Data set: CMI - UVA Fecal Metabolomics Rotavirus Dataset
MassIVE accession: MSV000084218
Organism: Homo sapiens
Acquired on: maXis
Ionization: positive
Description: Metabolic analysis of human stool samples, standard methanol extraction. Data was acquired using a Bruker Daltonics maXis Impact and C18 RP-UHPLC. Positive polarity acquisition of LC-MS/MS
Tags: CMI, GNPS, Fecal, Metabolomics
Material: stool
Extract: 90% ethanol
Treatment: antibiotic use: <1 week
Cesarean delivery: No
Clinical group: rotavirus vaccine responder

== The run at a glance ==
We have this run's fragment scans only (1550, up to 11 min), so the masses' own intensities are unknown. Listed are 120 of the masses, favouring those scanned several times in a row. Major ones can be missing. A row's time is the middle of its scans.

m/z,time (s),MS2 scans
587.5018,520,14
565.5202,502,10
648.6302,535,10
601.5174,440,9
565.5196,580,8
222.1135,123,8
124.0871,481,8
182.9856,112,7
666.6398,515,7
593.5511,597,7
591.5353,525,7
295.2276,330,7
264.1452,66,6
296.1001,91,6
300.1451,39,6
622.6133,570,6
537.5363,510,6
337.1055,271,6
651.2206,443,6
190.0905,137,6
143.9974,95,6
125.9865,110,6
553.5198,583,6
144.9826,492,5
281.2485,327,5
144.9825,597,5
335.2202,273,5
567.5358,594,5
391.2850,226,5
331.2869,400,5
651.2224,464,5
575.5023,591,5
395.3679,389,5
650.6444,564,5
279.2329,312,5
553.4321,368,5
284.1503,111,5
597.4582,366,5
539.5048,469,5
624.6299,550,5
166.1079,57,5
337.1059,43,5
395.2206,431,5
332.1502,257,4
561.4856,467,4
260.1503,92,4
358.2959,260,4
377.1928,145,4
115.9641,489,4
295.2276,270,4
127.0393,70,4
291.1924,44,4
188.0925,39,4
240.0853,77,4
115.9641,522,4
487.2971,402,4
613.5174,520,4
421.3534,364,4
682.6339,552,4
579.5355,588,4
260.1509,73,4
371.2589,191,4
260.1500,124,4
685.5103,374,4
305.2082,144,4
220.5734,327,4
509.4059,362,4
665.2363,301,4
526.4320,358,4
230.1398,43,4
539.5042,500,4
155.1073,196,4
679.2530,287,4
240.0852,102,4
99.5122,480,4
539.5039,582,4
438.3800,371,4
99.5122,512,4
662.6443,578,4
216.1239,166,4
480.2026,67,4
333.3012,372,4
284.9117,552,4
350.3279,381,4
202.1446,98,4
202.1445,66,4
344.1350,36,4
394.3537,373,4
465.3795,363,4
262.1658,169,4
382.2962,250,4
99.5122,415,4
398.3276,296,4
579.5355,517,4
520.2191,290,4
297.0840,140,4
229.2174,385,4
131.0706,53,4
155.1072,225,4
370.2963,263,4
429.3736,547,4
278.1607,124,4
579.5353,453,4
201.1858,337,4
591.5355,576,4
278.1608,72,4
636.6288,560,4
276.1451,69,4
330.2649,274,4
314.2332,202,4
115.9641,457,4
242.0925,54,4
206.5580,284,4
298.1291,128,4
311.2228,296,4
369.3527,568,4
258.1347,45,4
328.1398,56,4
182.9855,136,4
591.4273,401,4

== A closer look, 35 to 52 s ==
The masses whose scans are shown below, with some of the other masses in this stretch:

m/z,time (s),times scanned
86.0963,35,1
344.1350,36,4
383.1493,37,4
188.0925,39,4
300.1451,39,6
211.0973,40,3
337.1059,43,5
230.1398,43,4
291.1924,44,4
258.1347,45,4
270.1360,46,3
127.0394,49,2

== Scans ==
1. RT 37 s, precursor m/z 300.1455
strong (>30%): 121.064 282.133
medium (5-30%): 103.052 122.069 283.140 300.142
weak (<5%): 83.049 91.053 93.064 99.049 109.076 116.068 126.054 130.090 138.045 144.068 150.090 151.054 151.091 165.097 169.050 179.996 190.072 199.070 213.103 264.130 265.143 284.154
Ion formula probably C14H22NO6+. This scan alone may not settle the call.

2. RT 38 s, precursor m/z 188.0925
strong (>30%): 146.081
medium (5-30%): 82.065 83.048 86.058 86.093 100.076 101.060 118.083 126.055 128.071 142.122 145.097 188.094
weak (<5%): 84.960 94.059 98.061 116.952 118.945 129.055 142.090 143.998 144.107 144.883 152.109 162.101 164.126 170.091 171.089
C8H14NO4+; most likely C8H13NO4 as [M+H]+. No structure assigned. This scan alone may not settle the call. (p = 0.80).
Assigned peaks: 82.065 C5H8N+ (loss of C3H6O4); 100.076 C5H10NO+ (loss of C3H4O3); 101.060 C5H9O2+ (loss of C3H5NO2); 126.055 C6H8NO2+ (loss of C2H6O2); 128.071 C6H10NO2+ (loss of C2H4O2); 129.055 C6H9O3+ (loss of C2H5NO); 146.081 C6H12NO3+ (loss of C2H2O); 188.094 C8H14NO4+ precursor

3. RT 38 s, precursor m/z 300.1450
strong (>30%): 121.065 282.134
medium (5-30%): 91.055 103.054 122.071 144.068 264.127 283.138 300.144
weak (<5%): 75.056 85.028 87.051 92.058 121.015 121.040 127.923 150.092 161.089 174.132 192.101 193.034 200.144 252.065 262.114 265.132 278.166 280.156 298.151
C14H22NO6+; most likely C14H21NO6 as [M+H]+. No structure assigned. (p = 0.96).
Chance of each structure for C14H21NO6 [M+H]+: Oc1ccc(CCNCC2(O)OCC(O)C(O)C2O)cc1 (in silico) (6%); OCC1OC(O)(CNCCc2ccc(O)cc2)C(O)C1O (in silico) (5%); something else (89%)
Assigned peaks: 91.055 C7H7+; 103.054 C8H7+ (loss of C6H15NO6); 121.065 C8H9O+ (loss of C6H13NO5); 150.092 C9H12NO+ (loss of C5H10O5); 282.134 C14H20NO5+ (loss of H2O); 300.144 C14H22NO6+ precursor

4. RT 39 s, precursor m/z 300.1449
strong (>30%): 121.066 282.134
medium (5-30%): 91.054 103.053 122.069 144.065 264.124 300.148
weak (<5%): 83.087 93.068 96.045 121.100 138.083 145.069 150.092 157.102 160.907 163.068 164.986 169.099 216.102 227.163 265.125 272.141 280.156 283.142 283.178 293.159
C14H22NO6+; most likely C14H21NO6 as [M+H]+. No structure assigned. (p = 0.96).
Chance of each structure for C14H21NO6 [M+H]+: Oc1ccc(CCNCC2(O)OCC(O)C(O)C2O)cc1 (in silico) (6%); OCC1OC(O)(CNCCc2ccc(O)cc2)C(O)C1O (in silico) (5%); something else (89%)
Assigned peaks: 91.054 C7H7+; 121.066 C8H9O+ (loss of C6H13NO5); 264.124 C14H18NO4+ (loss of 2 H2O); 282.134 C14H20NO5+ (loss of H2O); 300.148 C14H22NO6+ precursor

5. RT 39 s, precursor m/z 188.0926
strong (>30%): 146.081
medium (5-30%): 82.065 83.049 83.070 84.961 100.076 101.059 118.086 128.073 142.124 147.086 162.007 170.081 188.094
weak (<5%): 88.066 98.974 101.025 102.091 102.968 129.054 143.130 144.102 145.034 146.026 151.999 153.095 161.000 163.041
Ion formula C8H14NO4+; adduct and structure open. (p = 1.00).
Assigned peaks: 82.065 C5H8N+ (loss of C3H6O4); 83.049 C5H7O+ (loss of C3H7NO3); 100.076 C5H10NO+ (loss of C3H4O3); 101.059 C5H9O2+ (loss of C3H5NO2); 118.086 C5H12NO2+ (loss of C3H2O2); 146.081 C6H12NO3+ (loss of C2H2O); 170.081 C8H12NO3+ (loss of H2O); 188.094 C8H14NO4+ precursor

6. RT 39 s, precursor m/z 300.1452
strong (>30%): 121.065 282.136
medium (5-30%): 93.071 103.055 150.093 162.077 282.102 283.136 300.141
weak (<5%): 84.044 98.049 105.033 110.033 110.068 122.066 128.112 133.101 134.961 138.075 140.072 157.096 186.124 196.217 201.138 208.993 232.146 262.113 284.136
Ion formula probably C14H22NO6+. This scan alone may not settle the call.

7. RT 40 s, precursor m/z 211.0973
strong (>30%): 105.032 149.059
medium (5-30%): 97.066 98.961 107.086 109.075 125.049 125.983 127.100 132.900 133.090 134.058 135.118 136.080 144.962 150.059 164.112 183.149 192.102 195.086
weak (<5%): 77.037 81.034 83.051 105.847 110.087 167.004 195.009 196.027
C11H15O4+; most likely C11H14O4 as [M+H]+. No structure assigned.

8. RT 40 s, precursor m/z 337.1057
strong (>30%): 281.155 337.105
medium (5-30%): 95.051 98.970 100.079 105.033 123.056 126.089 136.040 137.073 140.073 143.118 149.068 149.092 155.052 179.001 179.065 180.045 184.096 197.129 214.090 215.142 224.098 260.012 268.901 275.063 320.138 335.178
Ion formula C18H18NaO5+; adduct and structure open. Another ion of the same compound would help confirm this.

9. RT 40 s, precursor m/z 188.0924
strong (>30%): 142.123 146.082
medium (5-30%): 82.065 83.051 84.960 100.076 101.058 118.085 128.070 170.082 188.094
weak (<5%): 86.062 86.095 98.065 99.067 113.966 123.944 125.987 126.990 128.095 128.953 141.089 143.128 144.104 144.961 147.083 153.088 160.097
C8H14NO4+; most likely C8H13NO4 as [M+H]+. No structure assigned. This scan alone may not settle the call. (p = 0.80).
Assigned peaks: 82.065 C5H8N+ (loss of C3H6O4); 100.076 C5H10NO+ (loss of C3H4O3); 128.070 C6H10NO2+ (loss of C2H4O2); 146.082 C6H12NO3+ (loss of C2H2O); 170.082 C8H12NO3+ (loss of H2O)

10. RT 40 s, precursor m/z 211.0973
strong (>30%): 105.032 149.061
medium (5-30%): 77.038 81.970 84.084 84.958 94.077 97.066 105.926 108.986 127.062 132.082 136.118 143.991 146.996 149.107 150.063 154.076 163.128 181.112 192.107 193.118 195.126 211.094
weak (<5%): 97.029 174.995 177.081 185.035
C11H15O4+; most likely C11H14O4 as [M+H]+. No structure assigned. This scan alone may not settle the call. (p = 0.78).
Chance of each structure for C11H14O4 [M+H]+: 2-(2-Hydroxyethoxy)ethyl benzoate, O=C(OCCOCCO)c1ccccc1 (31%); 2-(methoxymethoxy)ethyl benzoate, COCOCCOC(=O)c1ccccc1 (16%); something else (53%)
Assigned peaks: 97.029 C5H5O2+ (loss of C6H10O2); 97.066 C6H9O+ (loss of C5H6O3); 149.061 C9H9O2+ (loss of C2H6O2)

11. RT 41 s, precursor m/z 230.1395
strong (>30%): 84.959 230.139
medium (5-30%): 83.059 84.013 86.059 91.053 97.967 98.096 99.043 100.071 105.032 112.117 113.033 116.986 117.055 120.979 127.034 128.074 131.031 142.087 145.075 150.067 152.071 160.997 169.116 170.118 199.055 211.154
C11H20NO4+; most likely C11H19NO4 as [M+H]+. No structure assigned.

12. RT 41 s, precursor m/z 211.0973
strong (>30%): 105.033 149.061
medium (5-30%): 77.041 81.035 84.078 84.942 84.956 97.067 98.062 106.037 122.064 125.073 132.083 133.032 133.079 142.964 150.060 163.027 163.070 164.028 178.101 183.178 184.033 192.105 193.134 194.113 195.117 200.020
C11H15O4+; most likely C11H14O4 as [M+H]+. No structure assigned. (p = 0.83).
Chance of each structure for C11H14O4 [M+H]+: 2-(2-Hydroxyethoxy)ethyl benzoate, O=C(OCCOCCO)c1ccccc1 (38%); 2-(methoxymethoxy)ethyl benzoate, COCOCCOC(=O)c1ccccc1 (20%); something else (42%)
Assigned peaks: 105.033 C7H5O+ (loss of C4H10O3); 149.061 C9H9O2+ (loss of C2H6O2)

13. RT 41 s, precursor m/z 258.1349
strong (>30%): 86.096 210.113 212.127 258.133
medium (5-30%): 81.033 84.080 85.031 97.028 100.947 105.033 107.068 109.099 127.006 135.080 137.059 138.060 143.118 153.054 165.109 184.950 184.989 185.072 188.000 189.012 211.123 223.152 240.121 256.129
Ion formula probably C12H20NO5+.

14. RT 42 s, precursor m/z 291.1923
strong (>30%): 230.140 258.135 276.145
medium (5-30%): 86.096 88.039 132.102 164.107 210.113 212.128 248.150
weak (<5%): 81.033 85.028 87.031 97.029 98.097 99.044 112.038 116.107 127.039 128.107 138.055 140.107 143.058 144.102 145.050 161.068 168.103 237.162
Fragments with one fitting formula: 88.039 C3H6NO2+, 86.096 C5H12N+.

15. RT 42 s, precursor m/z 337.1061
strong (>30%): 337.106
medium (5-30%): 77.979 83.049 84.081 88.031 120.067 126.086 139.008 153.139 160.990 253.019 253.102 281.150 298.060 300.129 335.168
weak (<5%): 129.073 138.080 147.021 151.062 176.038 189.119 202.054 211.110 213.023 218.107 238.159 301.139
Fragments with one fitting formula: 153.139 C9H17N2+, 84.081 C5H10N+.

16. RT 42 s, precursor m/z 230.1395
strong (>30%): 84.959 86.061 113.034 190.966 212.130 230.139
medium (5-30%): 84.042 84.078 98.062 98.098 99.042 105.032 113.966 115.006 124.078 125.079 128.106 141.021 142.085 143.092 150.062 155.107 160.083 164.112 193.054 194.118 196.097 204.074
Ion formula probably C11H20NO4+. Some main peaks are unassigned, so the spectrum may be mixed.

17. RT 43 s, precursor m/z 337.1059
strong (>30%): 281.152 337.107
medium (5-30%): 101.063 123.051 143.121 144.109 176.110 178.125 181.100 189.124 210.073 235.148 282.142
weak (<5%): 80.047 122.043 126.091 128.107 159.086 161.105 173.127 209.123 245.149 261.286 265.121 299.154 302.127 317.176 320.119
Ion formula probably C18H18NaO5+. Another ion of the same compound would help confirm this.

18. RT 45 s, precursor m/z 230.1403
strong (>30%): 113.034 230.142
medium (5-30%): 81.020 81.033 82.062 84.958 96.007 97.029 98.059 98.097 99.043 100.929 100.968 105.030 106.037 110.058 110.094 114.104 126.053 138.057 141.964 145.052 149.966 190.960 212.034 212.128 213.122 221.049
Neutral losses: C5H8O4 to 98.097. Fragments with one fitting formula: 98.097 C6H12N+, 97.029 C5H5O2+.

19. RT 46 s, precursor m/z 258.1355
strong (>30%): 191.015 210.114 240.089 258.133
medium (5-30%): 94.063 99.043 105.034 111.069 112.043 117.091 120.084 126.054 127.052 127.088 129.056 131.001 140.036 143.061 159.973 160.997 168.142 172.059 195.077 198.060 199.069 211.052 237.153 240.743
Fragments with one fitting formula: 143.061 C9H7N2+.

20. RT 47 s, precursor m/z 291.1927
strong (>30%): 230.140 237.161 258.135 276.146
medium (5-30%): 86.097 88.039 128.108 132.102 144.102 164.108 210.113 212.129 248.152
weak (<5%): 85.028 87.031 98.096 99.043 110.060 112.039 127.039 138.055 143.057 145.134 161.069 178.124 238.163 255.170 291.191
Neutral losses: 3 H2O to 237.161. Fragments with one fitting formula: 128.108 C7H14NO+, 88.039 C3H6NO2+, 86.097 C5H12N+.

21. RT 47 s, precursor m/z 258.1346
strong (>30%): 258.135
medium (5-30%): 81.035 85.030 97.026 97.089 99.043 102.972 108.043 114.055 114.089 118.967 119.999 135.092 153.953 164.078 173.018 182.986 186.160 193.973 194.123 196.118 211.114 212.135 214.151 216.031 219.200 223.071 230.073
Fragments with one fitting formula: 135.092 C8H11N2+, 114.055 C5H8NO2+.

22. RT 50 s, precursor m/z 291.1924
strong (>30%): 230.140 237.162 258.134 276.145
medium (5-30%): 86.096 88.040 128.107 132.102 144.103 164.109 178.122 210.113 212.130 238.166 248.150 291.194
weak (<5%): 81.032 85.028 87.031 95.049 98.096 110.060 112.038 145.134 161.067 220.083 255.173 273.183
Ion formula probably C13H27N2O5+. This scan alone may not settle the call. Some main peaks are unassigned, so the spectrum may be mixed.

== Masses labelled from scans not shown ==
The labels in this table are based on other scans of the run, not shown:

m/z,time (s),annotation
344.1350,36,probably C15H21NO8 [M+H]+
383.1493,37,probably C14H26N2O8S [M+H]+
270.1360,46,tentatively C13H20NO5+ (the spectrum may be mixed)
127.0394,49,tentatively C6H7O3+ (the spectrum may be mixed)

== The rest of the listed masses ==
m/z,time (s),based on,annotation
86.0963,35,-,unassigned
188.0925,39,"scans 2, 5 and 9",probably C8H13NO4 [M+H]+
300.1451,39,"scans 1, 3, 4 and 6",probably C14H21NO6 [M+H]+
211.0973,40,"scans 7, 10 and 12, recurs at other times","probably C11H14O4 [M+H]+ (perhaps background, or a peak's tail)"
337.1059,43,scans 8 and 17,probably C18H18NaO5+
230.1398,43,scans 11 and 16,probably C11H19NO4 [M+H]+
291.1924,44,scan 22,tentatively C13H27N2O5+ (the spectrum may be mixed)
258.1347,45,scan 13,tentatively C12H20NO5+